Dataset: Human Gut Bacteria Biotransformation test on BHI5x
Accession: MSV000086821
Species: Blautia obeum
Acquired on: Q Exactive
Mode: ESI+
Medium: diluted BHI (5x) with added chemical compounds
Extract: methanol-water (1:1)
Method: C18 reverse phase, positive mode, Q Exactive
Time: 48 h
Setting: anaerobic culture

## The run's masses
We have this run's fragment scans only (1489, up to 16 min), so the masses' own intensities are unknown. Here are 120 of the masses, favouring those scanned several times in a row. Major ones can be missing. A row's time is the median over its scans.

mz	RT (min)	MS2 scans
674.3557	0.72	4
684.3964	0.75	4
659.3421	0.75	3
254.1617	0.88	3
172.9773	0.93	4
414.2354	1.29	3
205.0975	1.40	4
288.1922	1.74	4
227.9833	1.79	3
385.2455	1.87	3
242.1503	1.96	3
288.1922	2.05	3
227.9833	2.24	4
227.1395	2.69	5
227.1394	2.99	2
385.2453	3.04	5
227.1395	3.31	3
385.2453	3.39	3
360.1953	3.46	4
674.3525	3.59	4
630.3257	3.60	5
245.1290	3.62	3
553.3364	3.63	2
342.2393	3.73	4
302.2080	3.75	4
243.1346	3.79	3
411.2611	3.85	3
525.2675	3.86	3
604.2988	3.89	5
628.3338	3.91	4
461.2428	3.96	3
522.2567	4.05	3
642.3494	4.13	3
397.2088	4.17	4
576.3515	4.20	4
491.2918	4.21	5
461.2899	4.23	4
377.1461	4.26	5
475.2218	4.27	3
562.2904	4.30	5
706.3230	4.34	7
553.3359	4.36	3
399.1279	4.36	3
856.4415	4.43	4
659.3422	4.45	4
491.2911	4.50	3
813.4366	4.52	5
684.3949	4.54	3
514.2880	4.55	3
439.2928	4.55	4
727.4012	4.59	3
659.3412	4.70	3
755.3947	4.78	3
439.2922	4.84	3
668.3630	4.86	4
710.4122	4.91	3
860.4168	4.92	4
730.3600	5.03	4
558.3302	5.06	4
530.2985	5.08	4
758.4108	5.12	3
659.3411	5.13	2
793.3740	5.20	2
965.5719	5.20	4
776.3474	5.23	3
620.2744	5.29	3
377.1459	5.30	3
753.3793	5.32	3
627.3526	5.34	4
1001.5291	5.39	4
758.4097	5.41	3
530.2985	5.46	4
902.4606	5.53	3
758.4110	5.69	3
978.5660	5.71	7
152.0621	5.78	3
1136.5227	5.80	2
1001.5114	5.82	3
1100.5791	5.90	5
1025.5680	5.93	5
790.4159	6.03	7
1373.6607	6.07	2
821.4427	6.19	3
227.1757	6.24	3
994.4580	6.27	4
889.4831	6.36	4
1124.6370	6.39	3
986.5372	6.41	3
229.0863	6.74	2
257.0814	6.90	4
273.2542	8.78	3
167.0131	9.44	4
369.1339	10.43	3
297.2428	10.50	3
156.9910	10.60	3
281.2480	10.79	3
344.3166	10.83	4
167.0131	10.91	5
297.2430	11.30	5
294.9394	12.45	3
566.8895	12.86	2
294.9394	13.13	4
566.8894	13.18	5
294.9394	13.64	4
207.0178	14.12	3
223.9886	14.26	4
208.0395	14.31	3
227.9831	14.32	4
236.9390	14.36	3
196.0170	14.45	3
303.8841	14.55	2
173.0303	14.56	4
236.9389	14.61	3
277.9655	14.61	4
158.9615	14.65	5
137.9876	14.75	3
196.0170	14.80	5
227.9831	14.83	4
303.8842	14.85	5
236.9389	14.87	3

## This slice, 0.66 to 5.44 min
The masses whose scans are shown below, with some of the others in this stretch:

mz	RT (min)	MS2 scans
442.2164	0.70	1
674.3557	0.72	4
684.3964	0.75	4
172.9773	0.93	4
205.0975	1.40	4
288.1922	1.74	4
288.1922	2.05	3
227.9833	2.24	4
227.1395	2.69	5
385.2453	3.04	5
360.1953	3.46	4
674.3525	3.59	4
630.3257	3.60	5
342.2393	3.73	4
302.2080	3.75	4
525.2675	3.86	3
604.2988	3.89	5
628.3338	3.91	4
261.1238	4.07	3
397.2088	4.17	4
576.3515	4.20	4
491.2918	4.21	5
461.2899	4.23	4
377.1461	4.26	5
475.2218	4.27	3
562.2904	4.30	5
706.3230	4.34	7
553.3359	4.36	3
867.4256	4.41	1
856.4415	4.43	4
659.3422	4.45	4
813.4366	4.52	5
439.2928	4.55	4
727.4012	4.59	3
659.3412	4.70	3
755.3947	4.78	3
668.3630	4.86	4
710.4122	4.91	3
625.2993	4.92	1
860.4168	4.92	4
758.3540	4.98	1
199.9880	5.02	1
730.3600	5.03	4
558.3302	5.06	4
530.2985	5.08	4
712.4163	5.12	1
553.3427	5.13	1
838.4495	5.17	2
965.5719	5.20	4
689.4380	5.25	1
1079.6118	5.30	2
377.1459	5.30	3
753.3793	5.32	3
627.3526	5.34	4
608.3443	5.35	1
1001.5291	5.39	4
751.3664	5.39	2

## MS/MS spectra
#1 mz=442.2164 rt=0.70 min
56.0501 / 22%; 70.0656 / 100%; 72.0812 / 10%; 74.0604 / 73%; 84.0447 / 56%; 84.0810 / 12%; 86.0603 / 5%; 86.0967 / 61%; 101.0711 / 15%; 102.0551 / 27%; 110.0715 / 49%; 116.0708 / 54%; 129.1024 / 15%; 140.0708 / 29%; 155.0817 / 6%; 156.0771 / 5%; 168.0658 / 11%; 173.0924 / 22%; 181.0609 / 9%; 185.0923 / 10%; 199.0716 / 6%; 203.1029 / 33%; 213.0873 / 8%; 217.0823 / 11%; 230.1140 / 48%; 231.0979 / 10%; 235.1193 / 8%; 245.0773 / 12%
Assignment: Fragments with one fitting formula: 173.0924 C7H13N2O3+, 168.0658 C8H10NO3+, 155.0817 C7H11N2O2+, 140.0708 C7H10NO2+, 129.1024 C6H13N2O+, 116.0708 C5H10NO2+, 110.0715 C5H8N3+, 102.0551 C4H8NO2+, 101.0711 C4H9N2O+, 86.0967 C5H12N+, 86.0603 C4H8NO+, 84.0810 C5H10N+, 84.0447 C4H6NO+, 74.0604 C3H8NO+, 72.0812 C4H10N+, 70.0656 C4H8N+, 56.0501 C3H6N+. No formula scored well. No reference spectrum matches.

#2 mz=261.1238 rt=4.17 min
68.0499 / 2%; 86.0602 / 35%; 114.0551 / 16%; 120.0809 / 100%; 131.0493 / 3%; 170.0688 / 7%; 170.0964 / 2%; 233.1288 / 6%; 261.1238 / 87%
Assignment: Likely cyclo(Phe-4-Hyp), O=C1C(Cc2ccccc2)N=C(O)C2CC(O)CN12 (C14H16N2O3, [M+H]+). Estimated probability 0.73.
Ranked candidates for C14H16N2O3 [M+H]+: 0.73 cyclo(Phe-4-Hyp), O=C1C(Cc2ccccc2)N=C(O)C2CC(O)CN12; 0.10 cyclo(-L-Phe-D-6-Hyp), O=C1C(Cc2ccccc2)N=C(O)C2(O)CCCN12; 0.17 other
Peaks: 86.0602 C4H8NO+; 114.0551 C5H8NO2+; 120.0809 C8H10N+ phenylalanine immonium; 233.1288 C13H17N2O2+ loss of CO; 261.1238 C14H17N2O3+ precursor

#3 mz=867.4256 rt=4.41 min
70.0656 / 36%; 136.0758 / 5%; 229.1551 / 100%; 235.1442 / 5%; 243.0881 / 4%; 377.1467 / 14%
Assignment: Fragments with one fitting formula: 136.0758 C8H10NO+, 70.0656 C4H8N+. No formula scored well. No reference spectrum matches.

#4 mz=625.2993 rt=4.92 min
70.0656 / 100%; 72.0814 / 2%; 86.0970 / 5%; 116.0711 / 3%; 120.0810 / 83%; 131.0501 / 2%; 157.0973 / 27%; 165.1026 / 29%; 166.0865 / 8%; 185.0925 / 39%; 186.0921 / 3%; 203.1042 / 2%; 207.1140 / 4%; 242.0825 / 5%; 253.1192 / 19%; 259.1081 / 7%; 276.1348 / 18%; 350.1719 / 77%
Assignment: Tentatively NC(=O)CCC(NC(=O)C(N)Cc1ccccc1)C(=O)N1CCCC1C(=O)NC(CO)C(=O)NC(Cc1ccccc1)C(=O)O or a related isomer (C31H40N6O8, [M+H]+). Estimated probability 0.62. Class: Carboxylic acids and derivatives.
Peaks: 70.0656 C4H8N+; 86.0970 C5H12N+; 120.0810 C8H10N+; 157.0973 C7H13N2O2+; 165.1026 C9H13N2O+; 166.0865 C9H12NO2+; 185.0925 C8H13N2O3+; 242.0825 C14H12NO3+; 259.1081 C14H15N2O3+; 276.1348 C14H18N3O3+; 350.1719 C17H24N3O5+

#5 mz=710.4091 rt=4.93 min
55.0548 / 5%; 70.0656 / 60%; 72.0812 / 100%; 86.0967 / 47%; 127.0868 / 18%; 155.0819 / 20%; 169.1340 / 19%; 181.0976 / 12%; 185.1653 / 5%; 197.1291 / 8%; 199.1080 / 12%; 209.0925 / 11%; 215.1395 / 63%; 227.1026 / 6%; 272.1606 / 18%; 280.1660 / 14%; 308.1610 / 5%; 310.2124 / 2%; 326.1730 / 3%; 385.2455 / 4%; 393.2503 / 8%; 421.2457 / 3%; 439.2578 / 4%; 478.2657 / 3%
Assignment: [M+H]+ of C33H55N7O10; probably CC(C)CC(NC(=O)C(NC(=O)C1CCCN1C(=O)C(N)CCC(=O)O)C(C)C)C(=O)NCC(=O)N1CCCC1C(=O)NC(C(=O)O)C(C)C or a near isomer. Estimated probability 0.74.
Peaks: 55.0548 C4H7+; 70.0656 C4H8N+; 72.0812 C4H10N+; 86.0967 C5H12N+; 127.0868 C6H11N2O+; 155.0819 C7H11N2O2+; 169.1340 C9H17N2O+; 181.0976 C9H13N2O2+; 185.1653 C10H21N2O+; 197.1291 C10H17N2O2+; 199.1080 C9H15N2O3+; 209.0925 C10H13N2O3+; 215.1395 C10H19N2O3+; 227.1026 C10H15N2O4+; 272.1606 C12H22N3O4+; 280.1660 C14H22N3O3+; 308.1610 C15H22N3O4+

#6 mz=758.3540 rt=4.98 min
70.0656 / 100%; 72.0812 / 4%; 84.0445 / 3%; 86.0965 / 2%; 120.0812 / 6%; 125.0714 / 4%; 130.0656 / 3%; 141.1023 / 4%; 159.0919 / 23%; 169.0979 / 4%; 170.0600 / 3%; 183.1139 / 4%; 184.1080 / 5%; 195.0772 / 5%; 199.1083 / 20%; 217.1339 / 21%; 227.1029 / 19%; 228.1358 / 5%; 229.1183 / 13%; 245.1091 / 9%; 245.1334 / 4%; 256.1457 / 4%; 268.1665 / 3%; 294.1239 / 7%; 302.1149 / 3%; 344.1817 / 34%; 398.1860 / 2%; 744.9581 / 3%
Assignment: Fragments with one fitting formula: 159.0919 C10H11N2+, 120.0812 C8H10N+, 70.0656 C4H8N+. No formula scored well. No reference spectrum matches.

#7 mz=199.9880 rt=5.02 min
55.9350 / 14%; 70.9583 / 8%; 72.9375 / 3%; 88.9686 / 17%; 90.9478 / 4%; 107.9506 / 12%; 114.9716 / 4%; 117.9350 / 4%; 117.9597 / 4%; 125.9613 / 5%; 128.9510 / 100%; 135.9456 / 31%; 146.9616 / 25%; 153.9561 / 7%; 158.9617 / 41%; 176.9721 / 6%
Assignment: Likely inorganic or metal-containing ion. Estimated probability 0.80.

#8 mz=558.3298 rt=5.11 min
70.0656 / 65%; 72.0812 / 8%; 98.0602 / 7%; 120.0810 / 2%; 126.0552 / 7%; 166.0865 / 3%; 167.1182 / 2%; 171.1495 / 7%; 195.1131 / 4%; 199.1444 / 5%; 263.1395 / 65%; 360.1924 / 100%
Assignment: [M+H]+ of C29H43N5O6; probably CC(C)C(N)C(=O)NC(C(=O)N1CCCC1C(=O)N1CCCC1C(=O)NC(Cc1ccccc1)C(=O)O)C(C)C or a near isomer. Estimated probability 0.78.
Peaks: 70.0656 C4H8N+; 72.0812 C4H10N+; 98.0602 C5H8NO+; 126.0552 C6H8NO2+; 171.1495 C9H19N2O+; 195.1131 C10H15N2O2+; 199.1444 C10H19N2O2+; 263.1395 C14H19N2O3+; 360.1924 C19H26N3O4+

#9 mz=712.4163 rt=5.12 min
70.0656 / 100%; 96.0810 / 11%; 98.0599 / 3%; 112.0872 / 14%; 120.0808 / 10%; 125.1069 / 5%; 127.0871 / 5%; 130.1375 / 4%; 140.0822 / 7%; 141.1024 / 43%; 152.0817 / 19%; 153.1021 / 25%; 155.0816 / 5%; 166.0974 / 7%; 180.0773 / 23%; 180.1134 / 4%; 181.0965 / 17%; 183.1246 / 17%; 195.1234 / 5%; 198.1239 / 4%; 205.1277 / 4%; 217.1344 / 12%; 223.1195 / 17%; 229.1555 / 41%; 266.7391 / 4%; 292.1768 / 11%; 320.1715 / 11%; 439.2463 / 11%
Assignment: Fragments with one fitting formula: 166.0974 C8H12N3O+, 153.1021 C8H13N2O+, 152.0817 C7H10N3O+, 141.1024 C7H13N2O+, 140.0822 C6H10N3O+, 127.0871 C6H11N2O+, 120.0808 C8H10N+, 112.0872 C5H10N3+, 96.0810 C6H10N+, 70.0656 C4H8N+. No formula scored well. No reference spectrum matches.

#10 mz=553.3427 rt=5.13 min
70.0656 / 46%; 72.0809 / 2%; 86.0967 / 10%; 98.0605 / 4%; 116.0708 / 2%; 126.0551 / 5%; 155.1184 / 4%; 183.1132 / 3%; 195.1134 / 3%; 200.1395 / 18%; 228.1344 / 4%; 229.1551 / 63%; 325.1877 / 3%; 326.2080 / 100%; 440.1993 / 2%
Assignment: Fragments with one fitting formula: 126.0551 C6H8NO2+, 86.0967 C5H12N+, 70.0656 C4H8N+. Ranked ion formulas (unconfirmed): C28H49N4O5S+, score 0.23. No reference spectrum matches.

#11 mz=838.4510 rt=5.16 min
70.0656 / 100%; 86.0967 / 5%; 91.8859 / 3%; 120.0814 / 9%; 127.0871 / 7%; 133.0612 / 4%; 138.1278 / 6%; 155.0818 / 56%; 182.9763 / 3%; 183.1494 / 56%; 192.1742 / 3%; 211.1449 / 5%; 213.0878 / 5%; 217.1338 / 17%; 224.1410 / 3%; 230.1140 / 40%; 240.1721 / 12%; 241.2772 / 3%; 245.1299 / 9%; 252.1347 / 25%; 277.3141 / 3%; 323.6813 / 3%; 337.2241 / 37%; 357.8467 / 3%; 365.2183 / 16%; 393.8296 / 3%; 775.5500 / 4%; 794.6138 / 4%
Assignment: Tentatively CCC(C)C(NC(=O)C1CCCN1C(=O)CNC(=O)C1CCCN1C(=O)C(Cc1ccccc1)NC(=O)C1CCCN1)C(=O)N1CCCC1C(=O)NC(CC(N)=O)C(=O)O or a related isomer (C41H59N9O10, [M+H]+). Estimated probability 0.51. Class: Peptidomimetics.
Ranked candidates for C41H59N9O10 [M+H]+: 0.42 CCC(C)C(NC(=O)C1CCCN1C(=O)CNC(=O)C1CCCN1C(=O)C(Cc1ccccc1)NC(=O)C1CCCN1)C(=O)N1CCCC1C(=O)NC(CC(N)=O)C(=O)O; 0.03 CC(C)CC(NC(=O)C1CCCN1C(=O)CNC(=O)C1CCCN1C(=O)C(Cc1ccccc1)NC(=O)C1CCCN1)C(=O)N1CCCC1C(=O)NC(CC(N)=O)C(=O)O (in silico); 0.55 other
Peaks: 70.0656 C4H8N+; 86.0967 C5H12N+; 120.0814 C8H10N+; 127.0871 C6H11N2O+; 133.0612 C4H9N2O3+; 138.1278 C9H16N+; 155.0818 C7H11N2O2+; 183.1494 C10H19N2O+; 211.1449 C11H19N2O2+; 217.1338 C13H17N2O+; 230.1140 C9H16N3O4+; 252.1347 C12H18N3O3+; 337.2241 C17H29N4O3+

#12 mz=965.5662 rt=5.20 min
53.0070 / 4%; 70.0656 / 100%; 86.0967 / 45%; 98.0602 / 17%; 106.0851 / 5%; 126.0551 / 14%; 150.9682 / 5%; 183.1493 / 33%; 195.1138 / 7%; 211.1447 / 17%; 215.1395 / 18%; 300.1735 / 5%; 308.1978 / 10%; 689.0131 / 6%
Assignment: Best ion formula, uncertain: C45H77N10O13+. Estimated probability 0.61.
Ranked candidates for C45H76N10O13 [M+H]+: 0.12 CCC(C)C(N)C(=O)N1CCCC1C(=O)N1CCCC1C(=O)NC(CC(C)C)C(=O)NC(C(=O)NC(CCC(N)=O)C(=O)NC(C(=O)N1CCCC1C(=O)NC(C(=O)O)C(C)C)C(C)O)C(C)O; 0.88 other
Peaks: 70.0656 C4H8N+; 86.0967 C5H12N+; 98.0602 C5H8NO+; 126.0551 C6H8NO2+; 183.1493 C10H19N2O+; 195.1138 C10H15N2O2+; 211.1447 C11H19N2O2+; 215.1395 C10H19N2O3+; 308.1978 C16H26N3O3+

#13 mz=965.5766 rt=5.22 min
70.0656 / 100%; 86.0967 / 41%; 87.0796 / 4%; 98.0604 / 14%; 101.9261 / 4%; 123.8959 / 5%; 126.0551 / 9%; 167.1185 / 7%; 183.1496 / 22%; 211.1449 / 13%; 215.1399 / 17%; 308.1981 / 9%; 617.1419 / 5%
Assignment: Fragments with one fitting formula: 167.1185 C9H15N2O+, 126.0551 C6H8NO2+, 98.0604 C5H8NO+, 86.0967 C5H12N+, 70.0656 C4H8N+. No formula scored well. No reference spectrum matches.

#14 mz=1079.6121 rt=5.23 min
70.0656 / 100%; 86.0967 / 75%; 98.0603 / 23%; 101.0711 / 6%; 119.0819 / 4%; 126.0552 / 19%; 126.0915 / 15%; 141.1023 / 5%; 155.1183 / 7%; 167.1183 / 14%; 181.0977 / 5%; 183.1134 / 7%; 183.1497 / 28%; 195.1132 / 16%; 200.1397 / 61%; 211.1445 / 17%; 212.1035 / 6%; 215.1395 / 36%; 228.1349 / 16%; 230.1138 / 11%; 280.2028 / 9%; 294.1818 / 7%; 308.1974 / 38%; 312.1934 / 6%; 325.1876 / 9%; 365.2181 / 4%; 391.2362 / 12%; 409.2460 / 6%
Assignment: Tentatively CCC(C)C(NC(=O)C(N)CC(N)=O)C(=O)N1CCCC1C(=O)N1CCCC1C(=O)NC(CC(C)C)C(=O)NC(C(=O)NC(CCC(N)=O)C(=O)NC(C(=O)N1CCCC1C(=O)NC(C(=O)O)C(C)C)C(C)O)C(C)O or a related isomer (C49H82N12O15, [M+H]+). Estimated probability 0.52.
Ranked candidates for C49H82N12O15 [M+H]+: 0.25 CCC(C)C(NC(=O)C(N)CC(N)=O)C(=O)N1CCCC1C(=O)N1CCCC1C(=O)NC(CC(C)C)C(=O)NC(C(=O)NC(CCC(N)=O)C(=O)NC(C(=O)N1CCCC1C(=O)NC(C(=O)O)C(C)C)C(C)O)C(C)O; 0.75 other
Peaks: 70.0656 C4H8N+; 86.0967 C5H12N+; 98.0603 C5H8NO+; 101.0711 C4H9N2O+; 126.0552 C6H8NO2+; 126.0915 C7H12NO+; 141.1023 C7H13N2O+; 155.1183 C8H15N2O+; 167.1183 C9H15N2O+; 181.0977 C9H13N2O2+; 183.1134 C9H15N2O2+; 183.1497 C10H19N2O+; 195.1132 C10H15N2O2+; 200.1397 C9H18N3O2+; 211.1445 C11H19N2O2+; 212.1035 C9H14N3O3+; 215.1395 C10H19N2O3+; 228.1349 C10H18N3O3+; 230.1138 C9H16N3O4+; 280.2028 C15H26N3O2+; 294.1818 C15H24N3O3+; 308.1974 C16H26N3O3+; 325.1876 C15H25N4O4+; 391.2362 C21H27N8+

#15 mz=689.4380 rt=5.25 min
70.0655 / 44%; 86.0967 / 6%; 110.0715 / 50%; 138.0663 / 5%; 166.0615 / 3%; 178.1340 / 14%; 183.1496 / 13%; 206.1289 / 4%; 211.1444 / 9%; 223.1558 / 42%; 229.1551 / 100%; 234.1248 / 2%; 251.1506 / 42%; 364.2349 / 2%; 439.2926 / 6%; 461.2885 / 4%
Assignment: Tentatively CC(C)CC(NC(=O)C1CCCN1C(=O)C(CC(C)C)NC(=O)C1CCCN1C(=O)C(CC(C)C)NC(=O)C(N)Cc1cnc[nH]1)C(=O)O or a related isomer (C34H56N8O7, [M+H]+). Estimated probability 0.51.
Ranked candidates for C34H56N8O7 [M+H]+: 0.31 CC(C)CC(NC(=O)C1CCCN1C(=O)C(CC(C)C)NC(=O)C1CCCN1C(=O)C(CC(C)C)NC(=O)C(N)Cc1cnc[nH]1)C(=O)O; 0.04 CC(C)CC(N)C(=O)NC(Cc1cnc[nH]1)C(=O)NC(CC(C)C)C(=O)N1CCCC1C(=O)NC(CC(C)C)C(=O)N1CCCC1C(=O)O; 0.65 other
Peaks: 70.0655 C4H8N+; 86.0967 C5H12N+; 110.0715 C5H8N3+; 138.0663 C6H8N3O+; 178.1340 C10H16N3+; 183.1496 C10H19N2O+; 206.1289 C11H16N3O+; 211.1444 C11H19N2O2+; 223.1558 C11H19N4O+; 229.1551 C11H21N2O3+; 251.1506 C12H19N4O2+

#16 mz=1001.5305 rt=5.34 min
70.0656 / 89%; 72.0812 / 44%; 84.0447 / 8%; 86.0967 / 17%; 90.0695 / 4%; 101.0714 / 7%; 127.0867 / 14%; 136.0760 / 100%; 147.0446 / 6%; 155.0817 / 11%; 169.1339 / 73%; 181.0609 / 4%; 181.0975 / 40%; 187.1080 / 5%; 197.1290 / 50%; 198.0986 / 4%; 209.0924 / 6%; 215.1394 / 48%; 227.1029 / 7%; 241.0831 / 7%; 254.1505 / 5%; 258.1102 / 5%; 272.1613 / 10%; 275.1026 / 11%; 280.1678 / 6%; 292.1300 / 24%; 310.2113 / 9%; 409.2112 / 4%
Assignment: [M+H]+ of C47H72N10O14; probably CC(C)CC(NC(=O)C(NC(=O)C1CCCN1C(=O)C(CCC(=O)O)NC(=O)C(CCC(N)=O)NC(=O)C(N)Cc1ccc(O)cc1)C(C)C)C(=O)NCC(=O)N1CCCC1C(=O)NC(C(=O)O)C(C)C or a near isomer. Estimated probability 0.73. Class: Carboxylic acids and derivatives.
Peaks: 70.0656 C4H8N+; 72.0812 C4H10N+; 84.0447 C4H6NO+; 86.0967 C5H12N+; 101.0714 C4H9N2O+; 127.0867 C6H11N2O+; 136.0760 C8H10NO+; 147.0446 C9H7O2+; 155.0817 C7H11N2O2+; 169.1339 C9H17N2O+; 181.0609 C8H9N2O3+; 181.0975 C9H13N2O2+; 187.1080 C8H15N2O3+; 197.1290 C10H17N2O2+; 209.0924 C10H13N2O3+; 215.1394 C10H19N2O3+; 227.1029 C10H15N2O4+; 254.1505 C12H20N3O3+; 258.1102 C11H12N7O+; 272.1613 C12H22N3O4+; 275.1026 C14H15N2O4+; 292.1300 C14H18N3O4+; 310.2113 C12H24N9O+

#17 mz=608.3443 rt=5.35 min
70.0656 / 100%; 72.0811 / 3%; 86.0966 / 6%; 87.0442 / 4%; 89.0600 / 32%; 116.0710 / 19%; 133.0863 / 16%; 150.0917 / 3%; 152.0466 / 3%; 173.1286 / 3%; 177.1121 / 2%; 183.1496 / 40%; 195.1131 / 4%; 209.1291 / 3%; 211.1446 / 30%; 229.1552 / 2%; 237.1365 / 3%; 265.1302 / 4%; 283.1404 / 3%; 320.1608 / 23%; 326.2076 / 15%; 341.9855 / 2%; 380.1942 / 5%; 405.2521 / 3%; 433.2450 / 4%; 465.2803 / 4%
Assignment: C28H46N7O8+; most likely C28H45N7O8 as [M+H]+. No structure assigned. Estimated probability 0.78.
Peaks: 70.0656 C4H8N+; 86.0966 C5H12N+; 116.0710 C5H10NO2+; 183.1496 C10H19N2O+; 211.1446 C11H19N2O2+; 320.1608 C16H22N3O4+; 326.2076 C16H28N3O4+; 380.1942 C17H26N5O5+

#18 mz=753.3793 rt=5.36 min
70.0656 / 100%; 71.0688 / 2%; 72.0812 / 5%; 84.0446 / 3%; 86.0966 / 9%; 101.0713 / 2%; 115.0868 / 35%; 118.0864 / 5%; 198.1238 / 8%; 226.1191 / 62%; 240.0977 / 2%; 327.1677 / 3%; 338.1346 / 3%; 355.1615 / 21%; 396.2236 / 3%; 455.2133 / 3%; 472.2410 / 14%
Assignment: C33H53N8O12+; most likely C33H52N8O12 as [M+H]+. No structure assigned. Estimated probability 0.78. Class: Polypeptides.
Ranked candidates for C33H52N8O12 [M+H]+: 0.06 CC(C)CC(NC(=O)CNC(=O)C1CCC(=O)N1)C(=O)N1CCCC1C(=O)NC(CCC(N)=O)C(=O)NC(CCC(=O)O)C(=O)NC(C(=O)O)C(C)C (in silico); 0.04 CCC(C)C(NC(=O)CNC(=O)C1CCC(=O)N1)C(=O)N1CCCC1C(=O)NC(CCC(N)=O)C(=O)NC(CCC(=O)O)C(=O)NC(C(=O)O)C(C)C (in silico); 0.90 other
Peaks: 70.0656 C4H8N+; 72.0812 C4H10N+; 86.0966 C5H12N+; 115.0868 C5H11N2O+; 118.0864 C5H12NO2+; 198.1238 C9H16N3O2+; 226.1191 C10H16N3O3+

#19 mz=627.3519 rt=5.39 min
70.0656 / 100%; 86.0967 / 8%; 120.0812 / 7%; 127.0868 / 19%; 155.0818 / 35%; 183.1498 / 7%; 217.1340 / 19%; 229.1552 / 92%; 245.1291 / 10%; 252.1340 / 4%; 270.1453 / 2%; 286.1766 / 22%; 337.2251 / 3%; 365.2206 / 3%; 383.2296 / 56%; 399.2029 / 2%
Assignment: [M+H]+ of C32H46N6O7; probably Isoleucine, L-prolyl-phenylalanyl-prolylglycyl-prolyl-, CCC(C)C(NC(=O)C1CCCN1C(=O)CNC(=O)C1CCCN1C(=O)C(Cc1ccccc1)NC(=O)C1CCCN1)C(=O)O or a near isomer. Estimated probability 0.74.
Peaks: 70.0656 C4H8N+; 86.0967 C5H12N+; 120.0812 C8H10N+; 127.0868 C6H11N2O+; 155.0818 C7H11N2O2+; 183.1498 C10H19N2O+; 217.1340 C13H17N2O+; 229.1552 C11H21N2O3+; 245.1291 C14H17N2O2+; 286.1766 C13H24N3O4+; 383.2296 C18H31N4O5+

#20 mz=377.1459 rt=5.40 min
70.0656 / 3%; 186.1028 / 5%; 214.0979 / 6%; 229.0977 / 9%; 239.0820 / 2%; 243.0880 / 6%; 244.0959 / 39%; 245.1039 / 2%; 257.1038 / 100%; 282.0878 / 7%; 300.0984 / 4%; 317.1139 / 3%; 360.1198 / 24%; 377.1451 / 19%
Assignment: Likely Riboflavin, Cc1cc2nc3c(=O)[nH]c(=O)nc-3n(CC(O)C(O)C(O)CO)c2cc1C (C17H20N4O6, [M+H]+). Estimated probability 0.81. Class: Pteridines and derivatives.
Ranked candidates for C17H20N4O6 [M+H]+: 0.81 Riboflavin, Cc1cc2nc3c(=O)[nH]c(=O)nc-3n(CC(O)C(O)C(O)CO)c2cc1C; 0.19 other
Peaks: 186.1028 C11H12N3+; 214.0979 C12H12N3O+; 229.0977 C13H13N2O2+; 243.0880 C12H11N4O2+ (piece *n1c2nc(=O)[nH]c(=O)c-2nc2cc(C)c(C)cc21); 244.0959 C12H12N4O2+•; 257.1038 C13H13N4O2+ (piece *Cn1c2nc(=O)[nH]c(=O)c-2nc2cc(C)c(C)cc21); 282.0878 C15H12N3O3+; 360.1198 C17H18N3O6+ loss of NH3; 377.1451 C17H21N4O6+ precursor

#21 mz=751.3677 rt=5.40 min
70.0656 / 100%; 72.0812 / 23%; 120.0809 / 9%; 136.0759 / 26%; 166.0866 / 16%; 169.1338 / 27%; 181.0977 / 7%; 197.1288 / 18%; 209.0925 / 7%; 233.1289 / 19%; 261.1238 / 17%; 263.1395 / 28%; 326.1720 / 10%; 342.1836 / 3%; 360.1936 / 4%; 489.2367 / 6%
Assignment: Tentatively CC(C)C(NC(=O)C1CCCN1C(=O)C(N)Cc1ccc(O)cc1)C(=O)NC(CCC(=O)O)C(=O)N1CCCC1C(=O)NC(Cc1ccccc1)C(=O)O or a related isomer (C38H50N6O10, [M+H]+). Estimated probability 0.63. Class: Carboxylic acids and derivatives.
Peaks: 70.0656 C4H8N+; 72.0812 C4H10N+; 120.0809 C8H10N+; 136.0759 C8H10NO+; 166.0866 C9H12NO2+; 169.1338 C9H17N2O+; 181.0977 C9H13N2O2+; 197.1288 C10H17N2O2+; 209.0925 C10H13N2O3+; 233.1289 C13H17N2O2+; 261.1238 C14H17N2O3+; 263.1395 C14H19N2O3+; 326.1720 C15H24N3O5+

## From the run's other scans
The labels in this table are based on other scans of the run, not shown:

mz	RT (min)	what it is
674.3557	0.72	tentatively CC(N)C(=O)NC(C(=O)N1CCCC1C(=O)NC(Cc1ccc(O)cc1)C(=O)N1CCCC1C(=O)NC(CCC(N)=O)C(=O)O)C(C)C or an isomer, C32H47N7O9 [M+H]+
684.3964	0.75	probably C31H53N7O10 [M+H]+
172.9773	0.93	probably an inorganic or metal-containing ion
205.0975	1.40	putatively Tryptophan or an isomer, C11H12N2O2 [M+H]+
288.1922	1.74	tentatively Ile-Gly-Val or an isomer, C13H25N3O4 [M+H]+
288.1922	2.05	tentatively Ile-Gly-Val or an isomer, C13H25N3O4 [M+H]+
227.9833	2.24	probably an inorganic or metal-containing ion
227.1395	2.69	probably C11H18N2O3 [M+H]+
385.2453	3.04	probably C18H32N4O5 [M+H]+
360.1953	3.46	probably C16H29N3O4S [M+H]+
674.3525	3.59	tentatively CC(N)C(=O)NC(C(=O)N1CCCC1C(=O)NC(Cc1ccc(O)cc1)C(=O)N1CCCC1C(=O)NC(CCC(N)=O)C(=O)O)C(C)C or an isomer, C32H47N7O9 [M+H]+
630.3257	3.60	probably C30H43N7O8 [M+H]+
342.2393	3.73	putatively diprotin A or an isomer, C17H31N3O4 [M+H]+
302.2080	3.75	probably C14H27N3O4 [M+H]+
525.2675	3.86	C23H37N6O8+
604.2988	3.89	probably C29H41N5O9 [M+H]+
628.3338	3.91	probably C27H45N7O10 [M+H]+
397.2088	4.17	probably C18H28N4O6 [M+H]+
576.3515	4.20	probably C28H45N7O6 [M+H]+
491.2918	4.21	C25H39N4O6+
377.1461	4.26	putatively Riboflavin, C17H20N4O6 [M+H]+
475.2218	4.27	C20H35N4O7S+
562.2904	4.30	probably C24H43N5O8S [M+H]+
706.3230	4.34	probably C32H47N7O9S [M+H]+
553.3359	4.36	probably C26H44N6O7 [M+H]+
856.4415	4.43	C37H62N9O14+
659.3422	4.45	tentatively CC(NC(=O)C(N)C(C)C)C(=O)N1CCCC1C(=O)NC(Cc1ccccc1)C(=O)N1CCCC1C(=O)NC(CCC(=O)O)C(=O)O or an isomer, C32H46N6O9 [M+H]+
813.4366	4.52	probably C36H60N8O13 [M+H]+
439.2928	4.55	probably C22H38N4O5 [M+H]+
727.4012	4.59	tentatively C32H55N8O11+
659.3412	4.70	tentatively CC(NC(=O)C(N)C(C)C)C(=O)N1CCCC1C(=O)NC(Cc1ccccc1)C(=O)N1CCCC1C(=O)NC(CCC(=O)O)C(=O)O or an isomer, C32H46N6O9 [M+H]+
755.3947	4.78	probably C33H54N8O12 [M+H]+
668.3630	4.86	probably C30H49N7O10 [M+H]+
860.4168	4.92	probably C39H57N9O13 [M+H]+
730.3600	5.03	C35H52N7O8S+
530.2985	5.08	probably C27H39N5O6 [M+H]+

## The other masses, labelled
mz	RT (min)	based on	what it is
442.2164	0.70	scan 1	no label
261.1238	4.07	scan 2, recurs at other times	likely cyclo(Phe-4-Hyp), C14H16N2O3 [M+H]+ (perhaps background, or a peak's tail)
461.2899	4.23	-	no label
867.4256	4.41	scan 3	no label
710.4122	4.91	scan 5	likely CC(C)CC(NC(=O)C(NC(=O)C1CCCN1C(=O)C(N)CCC(=O)O)C(C)C)C(=O)NCC(=O)N1CCCC1C(=O)NC(C(=O)O)C(C)C or an isomer, C33H55N7O10 [M+H]+
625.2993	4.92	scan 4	tentatively NC(=O)CCC(NC(=O)C(N)Cc1ccccc1)C(=O)N1CCCC1C(=O)NC(CO)C(=O)NC(Cc1ccccc1)C(=O)O or an isomer, C31H40N6O8 [M+H]+
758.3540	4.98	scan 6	no label
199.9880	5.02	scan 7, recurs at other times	probably an inorganic or metal-containing ion (perhaps background, or a peak's tail)
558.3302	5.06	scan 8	likely CC(C)C(N)C(=O)NC(C(=O)N1CCCC1C(=O)N1CCCC1C(=O)NC(Cc1ccccc1)C(=O)O)C(C)C or an isomer, C29H43N5O6 [M+H]+
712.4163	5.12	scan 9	no label
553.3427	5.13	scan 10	no label
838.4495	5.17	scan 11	tentatively CCC(C)C(NC(=O)C1CCCN1C(=O)CNC(=O)C1CCCN1C(=O)C(Cc1ccccc1)NC(=O)C1CCCN1)C(=O)N1CCCC1C(=O)NC(CC(N)=O)C(=O)O or an isomer, C41H59N9O10 [M+H]+
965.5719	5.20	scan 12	tentatively C45H77N10O13+
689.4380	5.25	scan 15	tentatively CC(C)CC(NC(=O)C1CCCN1C(=O)C(CC(C)C)NC(=O)C1CCCN1C(=O)C(CC(C)C)NC(=O)C(N)Cc1cnc[nH]1)C(=O)O or an isomer, C34H56N8O7 [M+H]+
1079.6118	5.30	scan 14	tentatively CCC(C)C(NC(=O)C(N)CC(N)=O)C(=O)N1CCCC1C(=O)N1CCCC1C(=O)NC(CC(C)C)C(=O)NC(C(=O)NC(CCC(N)=O)C(=O)NC(C(=O)N1CCCC1C(=O)NC(C(=O)O)C(C)C)C(C)O)C(C)O or an isomer, C49H82N12O15 [M+H]+
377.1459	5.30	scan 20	likely Riboflavin, C17H20N4O6 [M+H]+
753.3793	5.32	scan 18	probably C33H52N8O12 [M+H]+
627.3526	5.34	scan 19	likely Isoleucine, L-prolyl-phenylalanyl-prolylglycyl-prolyl- or an isomer, C32H46N6O7 [M+H]+
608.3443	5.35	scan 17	probably C28H45N7O8 [M+H]+
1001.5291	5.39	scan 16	likely CC(C)CC(NC(=O)C(NC(=O)C1CCCN1C(=O)C(CCC(=O)O)NC(=O)C(CCC(N)=O)NC(=O)C(N)Cc1ccc(O)cc1)C(C)C)C(=O)NCC(=O)N1CCCC1C(=O)NC(C(=O)O)C(C)C or an isomer, C47H72N10O14 [M+H]+
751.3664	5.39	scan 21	tentatively CC(C)C(NC(=O)C1CCCN1C(=O)C(N)Cc1ccc(O)cc1)C(=O)NC(CCC(=O)O)C(=O)N1CCCC1C(=O)NC(Cc1ccccc1)C(=O)O or an isomer, C38H50N6O10 [M+H]+